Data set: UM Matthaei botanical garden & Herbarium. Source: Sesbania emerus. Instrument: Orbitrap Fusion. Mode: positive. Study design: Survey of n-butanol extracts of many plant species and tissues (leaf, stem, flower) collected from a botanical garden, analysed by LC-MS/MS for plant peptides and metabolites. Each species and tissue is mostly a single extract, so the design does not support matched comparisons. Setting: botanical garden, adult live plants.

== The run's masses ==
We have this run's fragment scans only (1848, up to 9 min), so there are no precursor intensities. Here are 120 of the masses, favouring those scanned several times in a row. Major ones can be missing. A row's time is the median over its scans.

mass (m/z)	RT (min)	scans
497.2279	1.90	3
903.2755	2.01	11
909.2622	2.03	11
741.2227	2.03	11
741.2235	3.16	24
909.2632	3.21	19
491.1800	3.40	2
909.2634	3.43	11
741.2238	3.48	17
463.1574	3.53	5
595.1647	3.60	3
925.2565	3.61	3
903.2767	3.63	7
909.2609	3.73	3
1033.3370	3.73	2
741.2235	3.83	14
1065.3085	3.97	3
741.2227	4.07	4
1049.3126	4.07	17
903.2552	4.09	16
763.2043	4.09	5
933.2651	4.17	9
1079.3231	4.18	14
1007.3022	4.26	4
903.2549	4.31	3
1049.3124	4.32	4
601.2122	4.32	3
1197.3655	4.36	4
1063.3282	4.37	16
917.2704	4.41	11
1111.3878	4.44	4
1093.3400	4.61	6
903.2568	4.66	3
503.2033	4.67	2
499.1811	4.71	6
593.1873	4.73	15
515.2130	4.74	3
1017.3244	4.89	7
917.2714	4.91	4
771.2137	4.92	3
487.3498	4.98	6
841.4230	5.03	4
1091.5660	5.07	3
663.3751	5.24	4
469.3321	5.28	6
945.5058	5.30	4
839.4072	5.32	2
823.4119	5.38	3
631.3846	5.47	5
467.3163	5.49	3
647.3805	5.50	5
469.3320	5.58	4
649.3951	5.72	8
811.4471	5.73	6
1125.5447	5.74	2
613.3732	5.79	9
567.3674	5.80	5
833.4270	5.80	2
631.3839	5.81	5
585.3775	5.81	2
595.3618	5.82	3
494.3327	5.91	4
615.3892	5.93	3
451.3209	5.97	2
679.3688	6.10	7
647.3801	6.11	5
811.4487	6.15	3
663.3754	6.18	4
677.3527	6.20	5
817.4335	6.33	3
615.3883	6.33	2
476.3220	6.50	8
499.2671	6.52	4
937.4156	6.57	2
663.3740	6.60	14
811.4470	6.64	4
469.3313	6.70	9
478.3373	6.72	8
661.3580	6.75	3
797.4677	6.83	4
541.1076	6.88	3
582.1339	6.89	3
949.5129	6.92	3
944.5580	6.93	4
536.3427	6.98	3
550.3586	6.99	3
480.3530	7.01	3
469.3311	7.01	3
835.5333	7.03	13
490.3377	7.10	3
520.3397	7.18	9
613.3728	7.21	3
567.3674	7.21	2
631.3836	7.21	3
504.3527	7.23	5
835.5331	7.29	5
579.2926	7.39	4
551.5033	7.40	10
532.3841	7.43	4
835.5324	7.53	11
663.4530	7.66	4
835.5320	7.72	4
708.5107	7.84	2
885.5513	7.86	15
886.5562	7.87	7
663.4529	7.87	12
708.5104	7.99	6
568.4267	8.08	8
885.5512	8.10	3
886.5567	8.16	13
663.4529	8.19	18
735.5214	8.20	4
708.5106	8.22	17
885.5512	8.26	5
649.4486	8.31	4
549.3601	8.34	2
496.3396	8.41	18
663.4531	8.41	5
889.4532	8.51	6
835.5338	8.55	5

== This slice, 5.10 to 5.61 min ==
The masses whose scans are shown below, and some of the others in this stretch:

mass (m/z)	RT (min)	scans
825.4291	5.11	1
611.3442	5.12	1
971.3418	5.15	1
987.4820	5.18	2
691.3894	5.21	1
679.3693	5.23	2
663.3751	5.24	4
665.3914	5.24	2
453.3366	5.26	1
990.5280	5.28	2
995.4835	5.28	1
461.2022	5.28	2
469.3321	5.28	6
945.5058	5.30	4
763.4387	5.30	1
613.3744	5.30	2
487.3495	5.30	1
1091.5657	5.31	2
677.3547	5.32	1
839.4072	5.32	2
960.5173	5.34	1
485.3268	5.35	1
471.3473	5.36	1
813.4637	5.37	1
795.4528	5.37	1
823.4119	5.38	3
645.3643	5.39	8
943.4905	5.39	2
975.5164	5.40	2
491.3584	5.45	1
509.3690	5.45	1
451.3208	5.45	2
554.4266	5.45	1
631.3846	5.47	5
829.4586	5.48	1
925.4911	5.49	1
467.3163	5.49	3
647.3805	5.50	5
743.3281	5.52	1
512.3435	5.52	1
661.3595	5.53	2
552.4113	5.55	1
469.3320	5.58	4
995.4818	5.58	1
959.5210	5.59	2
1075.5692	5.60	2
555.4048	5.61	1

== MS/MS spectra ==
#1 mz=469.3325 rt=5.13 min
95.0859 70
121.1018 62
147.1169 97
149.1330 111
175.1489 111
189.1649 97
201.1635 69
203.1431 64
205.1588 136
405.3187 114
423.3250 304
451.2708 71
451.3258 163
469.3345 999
Fragments with one fitting formula: 149.1330 C11H17+, 147.1169 C11H15+, 121.1018 C9H13+, 95.0859 C7H11+.

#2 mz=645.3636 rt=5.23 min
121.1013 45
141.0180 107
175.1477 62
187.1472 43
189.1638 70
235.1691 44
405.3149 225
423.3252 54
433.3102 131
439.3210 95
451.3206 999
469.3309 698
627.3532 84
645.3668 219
Composition C36H53O10+; not identified further.
Assigned peaks:
645.3668 = C36H53O10+ precursor
627.3532 = C36H51O9+ (H2O lost)
469.3309 = C30H45O4+ (C6H8O6 lost)
451.3206 = C30H43O3+ (C6H10O7 lost)
439.3210 = C29H43O3+
433.3102 = C30H41O2+
423.3252 = C29H43O2+
405.3149 = C29H41O+
235.1691 = C15H23O2+
189.1638 = C14H21+
187.1472 = C14H19+
175.1477 = C13H19+
141.0180 = C6H5O4+
121.1013 = C9H13+

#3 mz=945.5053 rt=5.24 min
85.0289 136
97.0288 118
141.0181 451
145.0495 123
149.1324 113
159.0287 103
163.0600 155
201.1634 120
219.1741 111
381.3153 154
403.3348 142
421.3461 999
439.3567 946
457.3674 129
C47H77O19+; most likely C47H76O19 as [M+H]+. No structure assigned.
Assigned peaks:
457.3674 = C30H49O3+
439.3567 = C30H47O2+
421.3461 = C30H45O+
403.3348 = C30H43+
381.3153 = C27H41O+
219.1741 = C15H23O+
201.1634 = C15H21+
163.0600 = C6H11O5+
159.0287 = C6H7O5+
149.1324 = C11H17+
145.0495 = C6H9O4+
141.0181 = C6H5O4+
97.0288 = C5H5O2+
85.0289 = C4H5O2+
Ranked candidates for C47H76O19 [M+H]+:
Kudzusaponin SA2, CC1(C)CC2C3=CCC4C5(C)CCC(OC6OC(C(=O)O)C(O)C(O)C6OC6OC(CO)C(O)C(O)C6O)C(C)(CO)C5CCC4(C)C3(C)CCC2(C)C(OC2OCC(O)C(O)C2O)C1O 0.25
CC1(C)CC2C3=CCC4C5(C)CCC(OC6OC(C(=O)O)C(O)C(O)C6O)C(C)(CO)C5CCC4(C)C3(C)CCC2(C)C(OC2OCC(O)C(OC3OC(CO)C(O)C(O)C3O)C2O)C1O 0.04
something else 0.71

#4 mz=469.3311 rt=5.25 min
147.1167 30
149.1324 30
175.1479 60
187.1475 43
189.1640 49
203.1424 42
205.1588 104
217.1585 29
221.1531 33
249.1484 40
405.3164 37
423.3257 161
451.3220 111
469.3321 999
Composition C30H45O4+; not identified further.
Assigned peaks:
469.3321 = C30H45O4+ precursor
451.3220 = C30H43O3+ (H2O lost)
423.3257 = C29H43O2+ (CH2O2 lost)
405.3164 = C29H41O+ (CH2O2 + H2O lost)
249.1484 = C15H21O3+
221.1531 = C14H21O2+
217.1585 = C15H21O+
205.1588 = C14H21O+
203.1424 = C14H19O+
189.1640 = C14H21+
187.1475 = C14H19+
175.1479 = C13H19+
149.1324 = C11H17+
147.1167 = C11H15+

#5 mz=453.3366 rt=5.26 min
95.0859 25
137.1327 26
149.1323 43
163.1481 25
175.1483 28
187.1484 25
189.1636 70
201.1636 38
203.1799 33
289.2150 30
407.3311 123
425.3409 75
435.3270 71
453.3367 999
Composition C30H45O3+; not identified further.
Assigned peaks:
453.3367 = C30H45O3+ precursor
435.3270 = C30H43O2+ (H2O lost)
425.3409 = C29H45O2+ (CO lost)
407.3311 = C29H43O+ (CH2O2 lost)
203.1799 = C15H23+
201.1636 = C15H21+
189.1636 = C14H21+
187.1484 = C14H19+
175.1483 = C13H19+
163.1481 = C12H19+
149.1323 = C11H17+
137.1327 = C10H17+
95.0859 = C7H11+

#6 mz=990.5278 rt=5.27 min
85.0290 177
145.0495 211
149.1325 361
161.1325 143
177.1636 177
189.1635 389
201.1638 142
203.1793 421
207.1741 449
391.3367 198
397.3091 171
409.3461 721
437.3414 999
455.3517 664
[M+NH4]+ of C48H76O20; a weak lead is CC1(C)CCC2(C(=O)OC3OC(CO)C(O)C(O)C3O)CCC3(C)C(=CCC4C5(C)CCC(OC6OC(C(=O)O)C(O)C(O)C6OC6OC(CO)C(O)C(O)C6O)C(C)(CO)C5CCC43C)C2C1 or something close to it.
Assigned peaks:
455.3517 = C30H47O3+
437.3414 = C30H45O2+
409.3461 = C29H45O+
397.3091 = C27H41O2+
391.3367 = C29H43+
207.1741 = C14H23O+
203.1793 = C15H23+
201.1638 = C15H21+
189.1635 = C14H21+
177.1636 = C13H21+
161.1325 = C12H17+
149.1325 = C11H17+
145.0495 = C6H9O4+
85.0290 = C4H5O2+
Ranked candidates for C48H76O20 [M+NH4]+:
CC1(C)CCC2(C(=O)OC3OC(CO)C(O)C(O)C3O)CCC3(C)C(=CCC4C5(C)CCC(OC6OC(C(=O)O)C(O)C(O)C6OC6OC(CO)C(O)C(O)C6O)C(C)(CO)C5CCC43C)C2C1 0.10
CC1(C)CCC2(C(=O)OC3OC(CO)C(O)C(O)C3O)CCC3(C)C(=CCC4C5(C)CCC(OC6OC(C(=O)O)C(O)C(OC7OC(CO)C(O)C(O)C7O)C6O)C(C)(CO)C5CCC43C)C2C1 0.03
something else 0.87

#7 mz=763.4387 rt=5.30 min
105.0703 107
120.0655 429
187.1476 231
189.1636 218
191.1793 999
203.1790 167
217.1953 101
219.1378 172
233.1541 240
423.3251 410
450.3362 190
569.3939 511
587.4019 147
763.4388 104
Fragments with one fitting formula: 120.0655 C4H10NO3+, 105.0703 C8H9+.

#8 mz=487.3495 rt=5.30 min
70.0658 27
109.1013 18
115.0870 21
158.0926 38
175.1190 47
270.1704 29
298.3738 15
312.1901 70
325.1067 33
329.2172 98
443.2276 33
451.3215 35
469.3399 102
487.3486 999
C24H47N4O6+; most likely C24H46N4O6 as [M+H]+. No structure assigned.
Assigned peaks:
487.3486 = C24H47N4O6+ precursor
469.3399 = C24H45N4O5+ (H2O lost)
329.2172 = C15H29N4O4+ (C9H18O2 lost)
270.1704 = C14H24NO4+
175.1190 = C6H15N4O2+
158.0926 = C6H12N3O2+
115.0870 = C5H11N2O+
109.1013 = C8H13+
70.0658 = C4H8N+

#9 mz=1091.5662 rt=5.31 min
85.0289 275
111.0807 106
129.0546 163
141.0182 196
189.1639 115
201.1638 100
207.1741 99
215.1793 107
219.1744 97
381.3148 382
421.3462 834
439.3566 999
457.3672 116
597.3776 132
C53H87O23+; most likely C53H86O23 as [M+H]+. No structure assigned.
Assigned peaks:
457.3672 = C30H49O3+
439.3566 = C30H47O2+
421.3462 = C30H45O+
381.3148 = C27H41O+
219.1744 = C15H23O+
215.1793 = C16H23+
207.1741 = C14H23O+
201.1638 = C15H21+
189.1639 = C14H21+
141.0182 = C6H5O4+
129.0546 = C6H9O3+
111.0807 = C7H11O+
85.0289 = C4H5O2+
Ranked candidates for C53H86O23 [M+H]+:
Kudzusaponin SA3, CC1OC(OC2C(OC3C(OC4CCC5(C)C(CCC6(C)C5CC=C5C7CC(C)(C)C(O)C(OC8OCC(O)C(O)C8O)C7(C)CCC56C)C4(C)CO)OC(C(=O)O)C(O)C3O)OC(CO)C(O)C2O)C(O)C(O)C1O 0.15
CC1OC(OC2C(OC3C(OC4CCC5(C)C(CCC6(C)C5CC=C5C7CC(C)(C)C(OC8OCC(O)C(O)C8O)C(O)C7(C)CCC56C)C4(C)CO)OC(C(=O)O)C(O)C3O)OC(CO)C(O)C2O)C(O)C(O)C1O 0.03
something else 0.82

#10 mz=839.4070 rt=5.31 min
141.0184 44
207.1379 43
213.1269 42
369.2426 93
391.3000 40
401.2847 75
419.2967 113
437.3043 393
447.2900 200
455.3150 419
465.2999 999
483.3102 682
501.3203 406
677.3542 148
Composition C42H63O17+; not identified further.
Assigned peaks:
677.3542 = C36H53O12+ (C6H10O5 lost)
501.3203 = C30H45O6+
483.3102 = C30H43O5+
465.2999 = C30H41O4+
455.3150 = C29H43O4+
447.2900 = C30H39O3+
437.3043 = C29H41O3+
401.2847 = C29H37O+
391.3000 = C28H39O+
369.2426 = C24H33O3+
213.1269 = C15H17O+
207.1379 = C13H19O2+
141.0184 = C6H5O4+

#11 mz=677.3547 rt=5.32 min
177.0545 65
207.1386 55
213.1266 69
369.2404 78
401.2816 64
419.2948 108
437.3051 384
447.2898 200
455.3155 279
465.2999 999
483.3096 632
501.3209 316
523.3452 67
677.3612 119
Composition C36H53O12+; not identified further.
Assigned peaks:
677.3612 = C36H53O12+ precursor
501.3209 = C30H45O6+ (C6H8O6 lost)
483.3096 = C30H43O5+ (C6H10O7 lost)
465.2999 = C30H41O4+
455.3155 = C29H43O4+
447.2898 = C30H39O3+
437.3051 = C29H41O3+
419.2948 = C29H39O2+
213.1266 = C15H17O+
207.1386 = C13H19O2+
177.0545 = C10H9O3+

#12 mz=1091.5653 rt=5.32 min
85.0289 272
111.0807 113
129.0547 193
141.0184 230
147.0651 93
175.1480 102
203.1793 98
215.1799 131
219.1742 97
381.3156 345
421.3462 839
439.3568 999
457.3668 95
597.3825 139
C53H87O23+; most likely C53H86O23 as [M+H]+. No structure assigned.
Assigned peaks:
457.3668 = C30H49O3+
439.3568 = C30H47O2+
421.3462 = C30H45O+
381.3156 = C27H41O+
219.1742 = C15H23O+
215.1799 = C16H23+
203.1793 = C15H23+
175.1480 = C13H19+
147.0651 = C6H11O4+
141.0184 = C6H5O4+
129.0547 = C6H9O3+
111.0807 = C7H11O+
85.0289 = C4H5O2+
Ranked candidates for C53H86O23 [M+H]+:
Kudzusaponin SA3, CC1OC(OC2C(OC3C(OC4CCC5(C)C(CCC6(C)C5CC=C5C7CC(C)(C)C(O)C(OC8OCC(O)C(O)C8O)C7(C)CCC56C)C4(C)CO)OC(C(=O)O)C(O)C3O)OC(CO)C(O)C2O)C(O)C(O)C1O 0.15
CC1OC(OC2C(OC3C(OC4CCC5(C)C(CCC6(C)C5CC=C5C7CC(C)(C)C(OC8OCC(O)C(O)C8O)C(O)C7(C)CCC56C)C4(C)CO)OC(C(=O)O)C(O)C3O)OC(CO)C(O)C2O)C(O)C(O)C1O 0.03
something else 0.82

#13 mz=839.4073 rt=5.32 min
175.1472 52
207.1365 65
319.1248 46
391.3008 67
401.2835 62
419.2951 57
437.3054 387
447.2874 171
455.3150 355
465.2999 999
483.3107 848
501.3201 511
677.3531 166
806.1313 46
Composition C42H63O17+; not identified further.
Assigned peaks:
677.3531 = C36H53O12+ (C6H10O5 lost)
501.3201 = C30H45O6+
483.3107 = C30H43O5+
465.2999 = C30H41O4+
455.3150 = C29H43O4+
437.3054 = C29H41O3+
419.2951 = C29H39O2+
401.2835 = C29H37O+
391.3008 = C28H39O+
319.1248 = C10H23O11+
175.1472 = C13H19+

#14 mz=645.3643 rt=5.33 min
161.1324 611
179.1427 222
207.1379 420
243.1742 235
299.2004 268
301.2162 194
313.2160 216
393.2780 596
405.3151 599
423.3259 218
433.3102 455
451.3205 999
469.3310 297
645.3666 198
Composition C36H53O10+; not identified further.
Assigned peaks:
645.3666 = C36H53O10+ precursor
469.3310 = C30H45O4+ (C6H8O6 lost)
451.3205 = C30H43O3+ (C6H10O7 lost)
433.3102 = C30H41O2+
423.3259 = C29H43O2+
405.3151 = C29H41O+
393.2780 = C27H37O2+
313.2160 = C21H29O2+
301.2162 = C20H29O2+
299.2004 = C20H27O2+
243.1742 = C17H23O+
207.1379 = C13H19O2+
179.1427 = C12H19O+
161.1324 = C12H17+

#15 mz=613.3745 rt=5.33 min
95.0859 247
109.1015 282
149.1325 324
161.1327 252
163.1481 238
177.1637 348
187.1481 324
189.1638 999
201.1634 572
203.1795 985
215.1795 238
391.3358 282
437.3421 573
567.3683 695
[M+H-2H2O]+ of C36H56O10; a weak lead is CC1(C)CCC2(C(=O)O)CCC3(C)C(=CCC4C5(C)CCC(OC6OC(C(=O)O)C(O)C(O)C6O)C(C)(CO)C5CCC43C)C2C1 or something close to it.
Assigned peaks:
567.3683 = C35H51O6+ (CH2O2 lost)
437.3421 = C30H45O2+ (C6H8O6 lost)
391.3358 = C29H43+
215.1795 = C16H23+
203.1795 = C15H23+
201.1634 = C15H21+
189.1638 = C14H21+
187.1481 = C14H19+
177.1637 = C13H21+
163.1481 = C12H19+
161.1327 = C12H17+
149.1325 = C11H17+
109.1015 = C8H13+
95.0859 = C7H11+

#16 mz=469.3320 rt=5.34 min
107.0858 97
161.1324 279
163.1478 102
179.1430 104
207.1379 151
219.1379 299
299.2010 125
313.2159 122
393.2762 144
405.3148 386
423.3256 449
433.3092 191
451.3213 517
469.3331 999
Composition C30H45O4+; not identified further. Class: Prenol lipids.
Assigned peaks:
469.3331 = C30H45O4+ precursor
451.3213 = C30H43O3+ (H2O lost)
433.3092 = C30H41O2+ (2 H2O lost)
423.3256 = C29H43O2+ (CH2O2 lost)
405.3148 = C29H41O+ (CH2O2 + H2O lost)
313.2159 = C21H29O2+ (C9H16O2 lost)
299.2010 = C20H27O2+ (C10H18O2 lost)
219.1379 = C14H19O2+
207.1379 = C13H19O2+
179.1430 = C12H19O+
163.1478 = C12H19+
161.1324 = C12H17+
107.0858 = C8H11+

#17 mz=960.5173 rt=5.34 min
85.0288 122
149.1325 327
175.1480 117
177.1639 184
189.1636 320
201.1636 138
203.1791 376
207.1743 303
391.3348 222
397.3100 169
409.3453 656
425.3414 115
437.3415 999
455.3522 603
C47H78NO19+; most likely C47H74O19 as [M+NH4]+. No structure assigned.
Assigned peaks:
455.3522 = C30H47O3+
437.3415 = C30H45O2+
425.3414 = C29H45O2+
409.3453 = C29H45O+
397.3100 = C27H41O2+
391.3348 = C29H43+
207.1743 = C14H23O+
203.1791 = C15H23+
201.1636 = C15H21+
189.1636 = C14H21+
177.1639 = C13H21+
175.1480 = C13H19+
149.1325 = C11H17+
85.0288 = C4H5O2+

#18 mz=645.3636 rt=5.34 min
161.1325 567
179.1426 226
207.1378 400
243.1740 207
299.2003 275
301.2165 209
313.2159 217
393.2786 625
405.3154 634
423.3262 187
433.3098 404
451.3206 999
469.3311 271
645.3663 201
Composition C36H53O10+; not identified further.
Assigned peaks:
645.3663 = C36H53O10+ precursor
469.3311 = C30H45O4+ (C6H8O6 lost)
451.3206 = C30H43O3+ (C6H10O7 lost)
433.3098 = C30H41O2+
423.3262 = C29H43O2+
405.3154 = C29H41O+
393.2786 = C27H37O2+
313.2159 = C21H29O2+
301.2165 = C20H29O2+
299.2003 = C20H27O2+
243.1740 = C17H23O+
207.1378 = C13H19O2+
179.1426 = C12H19O+
161.1325 = C12H17+

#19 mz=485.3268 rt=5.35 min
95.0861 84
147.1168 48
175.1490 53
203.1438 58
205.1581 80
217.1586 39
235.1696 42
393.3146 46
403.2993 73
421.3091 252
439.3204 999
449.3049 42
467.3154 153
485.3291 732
Composition C30H45O5+; not identified further.
Assigned peaks:
485.3291 = C30H45O5+ precursor
467.3154 = C30H43O4+ (H2O lost)
449.3049 = C30H41O3+ (2 H2O lost)
439.3204 = C29H43O3+ (CH2O2 lost)
421.3091 = C29H41O2+ (CH2O2 + H2O lost)
403.2993 = C29H39O+
393.3146 = C28H41O+ (C2H4O4 lost)
235.1696 = C15H23O2+
205.1581 = C14H21O+
203.1438 = C14H19O+
175.1490 = C13H19+
147.1168 = C11H15+
95.0861 = C7H11+

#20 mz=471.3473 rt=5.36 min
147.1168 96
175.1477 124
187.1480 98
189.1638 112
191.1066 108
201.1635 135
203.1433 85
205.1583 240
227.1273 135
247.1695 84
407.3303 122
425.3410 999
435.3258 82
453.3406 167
Composition C30H47O4+; not identified further.
Assigned peaks:
435.3258 = C30H43O2+ (2 H2O lost)
425.3410 = C29H45O2+ (CH2O2 lost)
407.3303 = C29H43O+ (CH2O2 + H2O lost)
247.1695 = C16H23O2+
227.1273 = C12H19O4+
205.1583 = C14H21O+
203.1433 = C14H19O+
201.1635 = C15H21+
191.1066 = C12H15O2+
189.1638 = C14H21+
187.1480 = C14H19+
175.1477 = C13H19+
147.1168 = C11H15+

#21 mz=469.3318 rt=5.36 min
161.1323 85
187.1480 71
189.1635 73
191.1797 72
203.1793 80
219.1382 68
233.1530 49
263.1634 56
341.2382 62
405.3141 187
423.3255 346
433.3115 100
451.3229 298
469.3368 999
Losses from the precursor: H2O to 451.3229, 2 H2O to 433.3115, CH2O2 to 423.3255. Fragments with one fitting formula: 161.1323 C12H17+.

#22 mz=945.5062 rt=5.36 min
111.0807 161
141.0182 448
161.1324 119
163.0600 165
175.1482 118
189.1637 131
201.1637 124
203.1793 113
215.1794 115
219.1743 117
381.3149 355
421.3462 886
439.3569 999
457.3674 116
C47H77O19+; most likely C47H76O19 as [M+H]+. No structure assigned.
Assigned peaks:
457.3674 = C30H49O3+
439.3569 = C30H47O2+
421.3462 = C30H45O+
381.3149 = C27H41O+
219.1743 = C15H23O+
215.1794 = C16H23+
203.1793 = C15H23+
201.1637 = C15H21+
189.1637 = C14H21+
175.1482 = C13H19+
163.0600 = C6H11O5+
161.1324 = C12H17+
141.0182 = C6H5O4+
111.0807 = C7H11O+
Ranked candidates for C47H76O19 [M+H]+:
Kudzusaponin SA2, CC1(C)CC2C3=CCC4C5(C)CCC(OC6OC(C(=O)O)C(O)C(O)C6OC6OC(CO)C(O)C(O)C6O)C(C)(CO)C5CCC4(C)C3(C)CCC2(C)C(OC2OCC(O)C(O)C2O)C1O 0.25
CC1(C)CC2C3=CCC4C5(C)CCC(OC6OC(C(=O)O)C(O)C(O)C6O)C(C)(CO)C5CCC4(C)C3(C)CCC2(C)C(OC2OCC(O)C(OC3OC(CO)C(O)C(O)C3O)C2O)C1O 0.04
something else 0.71

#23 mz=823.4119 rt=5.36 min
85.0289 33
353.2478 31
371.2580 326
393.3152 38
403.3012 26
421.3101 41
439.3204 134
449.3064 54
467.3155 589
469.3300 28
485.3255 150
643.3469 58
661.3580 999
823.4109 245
C42H63O16+; most likely C42H62O16 as [M+H]+. No structure assigned.
Assigned peaks:
823.4109 = C42H63O16+ precursor
661.3580 = C36H53O11+ (C6H10O5 lost)
643.3469 = C36H51O10+ (C6H12O6 lost)
485.3255 = C30H45O5+
467.3155 = C30H43O4+
449.3064 = C30H41O3+
439.3204 = C29H43O3+
421.3101 = C29H41O2+
371.2580 = C24H35O3+

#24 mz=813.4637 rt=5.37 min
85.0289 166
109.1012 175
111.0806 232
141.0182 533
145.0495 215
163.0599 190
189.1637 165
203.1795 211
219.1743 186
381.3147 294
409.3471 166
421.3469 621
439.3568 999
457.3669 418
[M+H]+ of C42H68O15; a weak lead is Kudzusaponin SA1, CC1(C)CC2C3=CCC4C5(C)CCC(OC6OC(C(=O)O)C(O)C(O)C6OC6OC(CO)C(O)C(O)C6O)C(C)(CO)C5CCC4(C)C3(C)CCC2(C)C(O)C1O or something close to it.
Assigned peaks:
457.3669 = C30H49O3+
439.3568 = C30H47O2+
421.3469 = C30H45O+
409.3471 = C29H45O+
381.3147 = C27H41O+
219.1743 = C15H23O+
203.1795 = C15H23+
189.1637 = C14H21+
163.0599 = C6H11O5+
145.0495 = C6H9O4+
141.0182 = C6H5O4+
111.0806 = C7H11O+
109.1012 = C8H13+
85.0289 = C4H5O2+
Ranked candidates for C42H68O15 [M+H]+:
Kudzusaponin SA1, CC1(C)CC2C3=CCC4C5(C)CCC(OC6OC(C(=O)O)C(O)C(O)C6OC6OC(CO)C(O)C(O)C6O)C(C)(CO)C5CCC4(C)C3(C)CCC2(C)C(O)C1O 0.16
something else 0.84

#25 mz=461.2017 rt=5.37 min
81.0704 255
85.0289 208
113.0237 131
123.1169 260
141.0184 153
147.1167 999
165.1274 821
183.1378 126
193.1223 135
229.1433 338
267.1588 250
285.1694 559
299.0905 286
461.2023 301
Tentative composition C21H33O11+.
Assigned peaks:
461.2023 = C21H33O11+ precursor
285.1694 = C15H25O5+ (C6H8O6 lost)
267.1588 = C15H23O4+ (C6H10O7 lost)
229.1433 = C12H21O4+
193.1223 = C12H17O2+
183.1378 = C11H19O2+
165.1274 = C11H17O+
147.1167 = C11H15+
141.0184 = C6H5O4+
123.1169 = C9H15+
113.0237 = C5H5O3+
85.0289 = C4H5O2+
81.0704 = C6H9+

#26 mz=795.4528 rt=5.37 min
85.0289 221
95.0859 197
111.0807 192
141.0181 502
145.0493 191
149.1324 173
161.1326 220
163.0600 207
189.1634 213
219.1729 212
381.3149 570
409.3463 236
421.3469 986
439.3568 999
Elutes with scan 24, and together they fit one molecule, C42H68O15, as [M+H]+ there and [M+H-H2O]+ here. So this ion is probably C42H67O14+.
Assigned peaks:
439.3568 = C30H47O2+
421.3469 = C30H45O+
409.3463 = C29H45O+
381.3149 = C27H41O+
189.1634 = C14H21+
163.0600 = C6H11O5+
161.1326 = C12H17+
149.1324 = C11H17+
145.0493 = C6H9O4+
141.0181 = C6H5O4+
111.0807 = C7H11O+
95.0859 = C7H11+
85.0289 = C4H5O2+
Ranked candidates for C42H66O14 [M+H]+:
CC1(C)CC(=O)C2(C)CCC3(C)C(=CCC4C5(C)CCC(OC6OC(C(=O)O)C(O)C(O)C6OC6OC(CO)C(O)C(O)C6O)C(C)(CO)C5CCC43C)C2C1 0.11
something else 0.89

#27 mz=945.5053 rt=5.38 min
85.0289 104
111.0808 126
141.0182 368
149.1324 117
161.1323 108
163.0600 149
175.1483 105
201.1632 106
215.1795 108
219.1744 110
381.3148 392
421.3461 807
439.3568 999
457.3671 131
C47H77O19+; most likely C47H76O19 as [M+H]+. No structure assigned.
Assigned peaks:
457.3671 = C30H49O3+
439.3568 = C30H47O2+
421.3461 = C30H45O+
381.3148 = C27H41O+
219.1744 = C15H23O+
215.1795 = C16H23+
201.1632 = C15H21+
175.1483 = C13H19+
163.0600 = C6H11O5+
161.1323 = C12H17+
149.1324 = C11H17+
141.0182 = C6H5O4+
111.0808 = C7H11O+
85.0289 = C4H5O2+
Ranked candidates for C47H76O19 [M+H]+:
Kudzusaponin SA2, CC1(C)CC2C3=CCC4C5(C)CCC(OC6OC(C(=O)O)C(O)C(O)C6OC6OC(CO)C(O)C(O)C6O)C(C)(CO)C5CCC4(C)C3(C)CCC2(C)C(OC2OCC(O)C(O)C2O)C1O 0.25
CC1(C)CC2C3=CCC4C5(C)CCC(OC6OC(C(=O)O)C(O)C(O)C6O)C(C)(CO)C5CCC4(C)C3(C)CCC2(C)C(OC2OCC(O)C(OC3OC(CO)C(O)C(O)C3O)C2O)C1O 0.04
something else 0.71

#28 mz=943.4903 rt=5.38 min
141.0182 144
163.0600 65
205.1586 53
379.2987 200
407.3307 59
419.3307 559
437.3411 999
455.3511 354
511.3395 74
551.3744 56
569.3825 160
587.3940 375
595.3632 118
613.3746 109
Elutes with scan 17, and together they fit one molecule, C47H74O19, as [M+NH4]+ there and [M+H]+ here. [M+H]+ of C47H74O19; a weak lead is CC1(CO)CC(=O)C2(C)CCC3(C)C(=CCC4C5(C)CCC(OC6OC(C(=O)O)C(O)C(O)C6OC6OCC(O)C(O)C6OC6OC(CO)C(O)C(O)C6O)C(C)(CO)C5CCC43C)C2C1 or something close to it.
Assigned peaks:
613.3746 = C36H53O8+
595.3632 = C36H51O7+
587.3940 = C35H55O7+
569.3825 = C35H53O6+
551.3744 = C35H51O5+
455.3511 = C30H47O3+
437.3411 = C30H45O2+
419.3307 = C30H43O+
407.3307 = C29H43O+
379.2987 = C27H39O+
205.1586 = C14H21O+
163.0600 = C6H11O5+
141.0182 = C6H5O4+

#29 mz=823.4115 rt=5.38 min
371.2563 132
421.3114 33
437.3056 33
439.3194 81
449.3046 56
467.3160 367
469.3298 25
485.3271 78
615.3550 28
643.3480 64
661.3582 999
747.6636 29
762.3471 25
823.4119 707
C42H63O16+; most likely C42H62O16 as [M+H]+. No structure assigned.
Assigned peaks:
823.4119 = C42H63O16+ precursor
661.3582 = C36H53O11+ (C6H10O5 lost)
643.3480 = C36H51O10+ (C6H12O6 lost)
485.3271 = C30H45O5+
467.3160 = C30H43O4+
449.3046 = C30H41O3+
439.3194 = C29H43O3+

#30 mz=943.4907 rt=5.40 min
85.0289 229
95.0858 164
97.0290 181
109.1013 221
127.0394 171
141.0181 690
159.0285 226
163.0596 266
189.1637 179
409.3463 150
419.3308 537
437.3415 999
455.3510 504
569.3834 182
Comes out with scan 17, and together they fit one molecule, C47H74O19, as [M+NH4]+ there and [M+H]+ here. That would make the ion C47H75O19+.
Assigned peaks:
569.3834 = C35H53O6+
455.3510 = C30H47O3+
437.3415 = C30H45O2+
419.3308 = C30H43O+
409.3463 = C29H45O+
189.1637 = C14H21+
163.0596 = C6H11O5+
159.0285 = C6H7O5+
141.0181 = C6H5O4+
127.0394 = C6H7O3+
109.1013 = C8H13+
97.0290 = C5H5O2+
95.0858 = C7H11+
85.0289 = C4H5O2+

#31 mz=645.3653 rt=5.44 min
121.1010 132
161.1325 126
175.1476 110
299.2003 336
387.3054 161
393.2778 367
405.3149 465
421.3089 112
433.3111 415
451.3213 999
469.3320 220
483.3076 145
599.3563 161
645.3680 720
Tentative formulas, best first: C36H53O10+ 0.22. Losses from the precursor: C6H8O6 to 469.3320. Fragments with one fitting formula: 161.1325 C12H17+, 121.1010 C9H13+.

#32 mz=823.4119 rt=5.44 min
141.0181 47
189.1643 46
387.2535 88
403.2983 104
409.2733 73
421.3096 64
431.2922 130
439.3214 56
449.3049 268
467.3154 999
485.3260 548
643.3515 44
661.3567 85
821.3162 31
C42H63O16+; most likely C42H62O16 as [M+H]+. No structure assigned.
Assigned peaks:
661.3567 = C36H53O11+ (C6H10O5 lost)
643.3515 = C29H55O15+ (C13H8O lost)
485.3260 = C30H45O5+
467.3154 = C30H43O4+
449.3049 = C30H41O3+
439.3214 = C29H43O3+
421.3096 = C29H41O2+
409.2733 = C27H37O3+
403.2983 = C29H39O+
387.2535 = C24H35O4+
189.1643 = C14H21+
141.0181 = C6H5O4+
Ranked candidates for C42H62O16 [M+H]+:
CC12CC(OC1=O)C1(C)CCC3(C)C(=CC(=O)C4C5(C)CCC(OC6OC(C(=O)O)C(O)C(O)C6OC6OC(CO)C(O)C(O)C6O)C(C)(CO)C5CCC43C)C1C2 (in silico) 0.18
something else 0.82

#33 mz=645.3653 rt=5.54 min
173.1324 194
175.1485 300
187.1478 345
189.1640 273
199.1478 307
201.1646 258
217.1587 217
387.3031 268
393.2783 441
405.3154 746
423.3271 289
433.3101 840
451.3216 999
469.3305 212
Level 3: related to the [M+H]+ ion of 3-O-Galloylarjungenin, CC1(C)CCC2(C(=O)O)CCC3(C)C(=CCC4C5(C)CC(O)C(OC(=O)c6cc(O)c(O)c(O)c6)C(C)(CO)C5CCC43C)C2C1O, with -C (-12.0000 Da). So [M+H]+ of C36H52O10. The scaffold is a hypothesis.
Assigned peaks:
469.3305 = C30H45O4+ (C6H8O6 lost)
451.3216 = C30H43O3+ (C6H10O7 lost)
433.3101 = C30H41O2+
423.3271 = C29H43O2+
405.3154 = C29H41O+
393.2783 = C27H37O2+
387.3031 = C29H39+
217.1587 = C15H21O+
201.1646 = C15H21+
199.1478 = C15H19+
189.1640 = C14H21+
187.1478 = C14H19+
175.1485 = C13H19+
173.1324 = C13H17+

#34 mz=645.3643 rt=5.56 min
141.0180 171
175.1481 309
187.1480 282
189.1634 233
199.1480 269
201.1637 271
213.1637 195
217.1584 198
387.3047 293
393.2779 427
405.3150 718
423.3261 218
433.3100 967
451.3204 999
Tentative composition C36H53O10+.
Assigned peaks:
451.3204 = C30H43O3+ (C6H10O7 lost)
433.3100 = C30H41O2+
423.3261 = C29H43O2+
405.3150 = C29H41O+
393.2779 = C27H37O2+
387.3047 = C29H39+
217.1584 = C15H21O+
213.1637 = C16H21+
201.1637 = C15H21+
199.1480 = C15H19+
189.1634 = C14H21+
187.1480 = C14H19+
175.1481 = C13H19+
141.0180 = C6H5O4+

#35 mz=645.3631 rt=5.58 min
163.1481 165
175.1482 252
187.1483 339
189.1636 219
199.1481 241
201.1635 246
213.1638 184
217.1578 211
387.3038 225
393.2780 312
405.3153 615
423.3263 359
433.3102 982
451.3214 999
Tentative composition C36H53O10+.
Assigned peaks:
451.3214 = C30H43O3+ (C6H10O7 lost)
433.3102 = C30H41O2+
423.3263 = C29H43O2+
405.3153 = C29H41O+
393.2780 = C27H37O2+
387.3038 = C29H39+
217.1578 = C15H21O+
213.1638 = C16H21+
201.1635 = C15H21+
199.1481 = C15H19+
189.1636 = C14H21+
187.1483 = C14H19+
175.1482 = C13H19+
163.1481 = C12H19+

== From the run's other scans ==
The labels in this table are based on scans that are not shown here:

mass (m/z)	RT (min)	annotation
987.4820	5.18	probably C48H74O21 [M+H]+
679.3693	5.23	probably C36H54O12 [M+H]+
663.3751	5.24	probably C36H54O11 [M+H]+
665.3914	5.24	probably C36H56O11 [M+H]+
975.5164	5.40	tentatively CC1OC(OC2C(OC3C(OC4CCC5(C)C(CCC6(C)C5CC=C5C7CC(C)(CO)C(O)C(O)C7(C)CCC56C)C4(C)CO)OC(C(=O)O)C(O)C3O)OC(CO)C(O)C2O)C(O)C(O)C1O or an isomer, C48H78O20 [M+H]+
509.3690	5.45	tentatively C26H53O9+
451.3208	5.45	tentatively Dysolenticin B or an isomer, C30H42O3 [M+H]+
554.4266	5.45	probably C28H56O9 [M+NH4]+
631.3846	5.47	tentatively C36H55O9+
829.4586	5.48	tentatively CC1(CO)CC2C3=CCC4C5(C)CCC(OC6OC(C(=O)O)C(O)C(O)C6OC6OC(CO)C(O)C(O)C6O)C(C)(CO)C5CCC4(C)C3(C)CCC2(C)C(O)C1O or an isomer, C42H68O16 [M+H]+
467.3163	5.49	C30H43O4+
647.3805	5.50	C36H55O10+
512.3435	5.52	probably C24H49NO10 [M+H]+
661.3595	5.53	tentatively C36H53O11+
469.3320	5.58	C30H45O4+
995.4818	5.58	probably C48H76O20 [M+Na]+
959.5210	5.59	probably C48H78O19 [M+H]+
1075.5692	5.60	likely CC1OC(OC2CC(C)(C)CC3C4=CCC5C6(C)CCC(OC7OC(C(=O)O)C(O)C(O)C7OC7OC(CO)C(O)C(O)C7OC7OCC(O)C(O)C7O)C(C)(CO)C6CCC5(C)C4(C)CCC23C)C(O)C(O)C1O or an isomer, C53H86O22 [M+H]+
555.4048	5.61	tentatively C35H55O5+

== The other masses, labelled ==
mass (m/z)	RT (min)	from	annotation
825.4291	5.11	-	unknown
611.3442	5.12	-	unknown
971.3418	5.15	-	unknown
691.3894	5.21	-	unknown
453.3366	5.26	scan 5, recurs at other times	C30H45O3+ (perhaps background, or a peak's tail)
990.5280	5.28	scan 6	tentatively CC1(C)CCC2(C(=O)OC3OC(CO)C(O)C(O)C3O)CCC3(C)C(=CCC4C5(C)CCC(OC6OC(C(=O)O)C(O)C(O)C6OC6OC(CO)C(O)C(O)C6O)C(C)(CO)C5CCC43C)C2C1 or an isomer, C48H76O20 [M+NH4]+
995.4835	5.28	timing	probably [M+Na]+ of the molecule that gives 990.5280 (C48H76O20)
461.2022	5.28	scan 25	tentatively C21H33O11+
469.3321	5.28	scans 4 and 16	C30H45O4+
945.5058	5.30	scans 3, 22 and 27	probably C47H76O19 [M+H]+
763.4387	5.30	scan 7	unknown
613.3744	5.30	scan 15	tentatively CC1(C)CCC2(C(=O)O)CCC3(C)C(=CCC4C5(C)CCC(OC6OC(C(=O)O)C(O)C(O)C6O)C(C)(CO)C5CCC43C)C2C1 or an isomer, C36H56O10 [M+H-2H2O]+
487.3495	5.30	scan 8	probably C24H46N4O6 [M+H]+
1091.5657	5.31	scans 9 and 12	probably C53H86O23 [M+H]+
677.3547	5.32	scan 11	C36H53O12+
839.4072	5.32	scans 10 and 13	C42H63O17+
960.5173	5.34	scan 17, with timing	probably [M+NH4]+ of the molecule that gives 943.4905 (C47H74O19)
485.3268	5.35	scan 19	C30H45O5+
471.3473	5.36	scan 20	C30H47O4+
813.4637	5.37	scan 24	tentatively Kudzusaponin SA1 or an isomer, C42H68O15 [M+H]+
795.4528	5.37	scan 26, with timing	probably [M+H-H2O]+ of the molecule that gives 813.4637 (tentatively Kudzusaponin SA1 or an isomer)
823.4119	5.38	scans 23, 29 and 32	probably C42H62O16 [M+H]+
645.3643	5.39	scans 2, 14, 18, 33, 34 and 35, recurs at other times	probably C36H52O10 [M+H]+ (perhaps background, or a peak's tail)
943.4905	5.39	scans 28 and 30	tentatively CC1(CO)CC(=O)C2(C)CCC3(C)C(=CCC4C5(C)CCC(OC6OC(C(=O)O)C(O)C(O)C6OC6OCC(O)C(O)C6OC6OC(CO)C(O)C(O)C6O)C(C)(CO)C5CCC43C)C2C1 or an isomer, C47H74O19 [M+H]+
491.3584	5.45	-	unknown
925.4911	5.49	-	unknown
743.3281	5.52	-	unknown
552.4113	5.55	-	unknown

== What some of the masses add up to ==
- At 5.28 min, 2 masses probably come from one molecule, tentatively CC1(C)CCC2(C(=O)OC3OC(CO)C(O)C(O)C3O)CCC3(C)C(=CCC4C5(C)CCC(OC6OC(C(=O)O)C(O)C(O)C6OC6OC(CO)C(O)C(O)C6O)C(C)(CO)C5CCC43C)C2C1 or an isomer (C48H76O20): 990.5280 [M+NH4]+ and 995.4835 [M+Na]+.
- At 5.37 min, 2 masses probably come from one molecule, tentatively Kudzusaponin SA1 or an isomer (C42H68O15): 813.4637 [M+H]+ and 795.4528 [M+H-H2O]+.
- At 5.39 min, 2 masses probably come from one molecule, tentatively CC1(CO)CC(=O)C2(C)CCC3(C)C(=CCC4C5(C)CCC(OC6OC(C(=O)O)C(O)C(O)C6OC6OCC(O)C(O)C6OC6OC(CO)C(O)C(O)C6O)C(C)(CO)C5CCC43C)C2C1 or an isomer (C47H74O19): 943.4905 [M+H]+ and 960.5173 [M+NH4]+.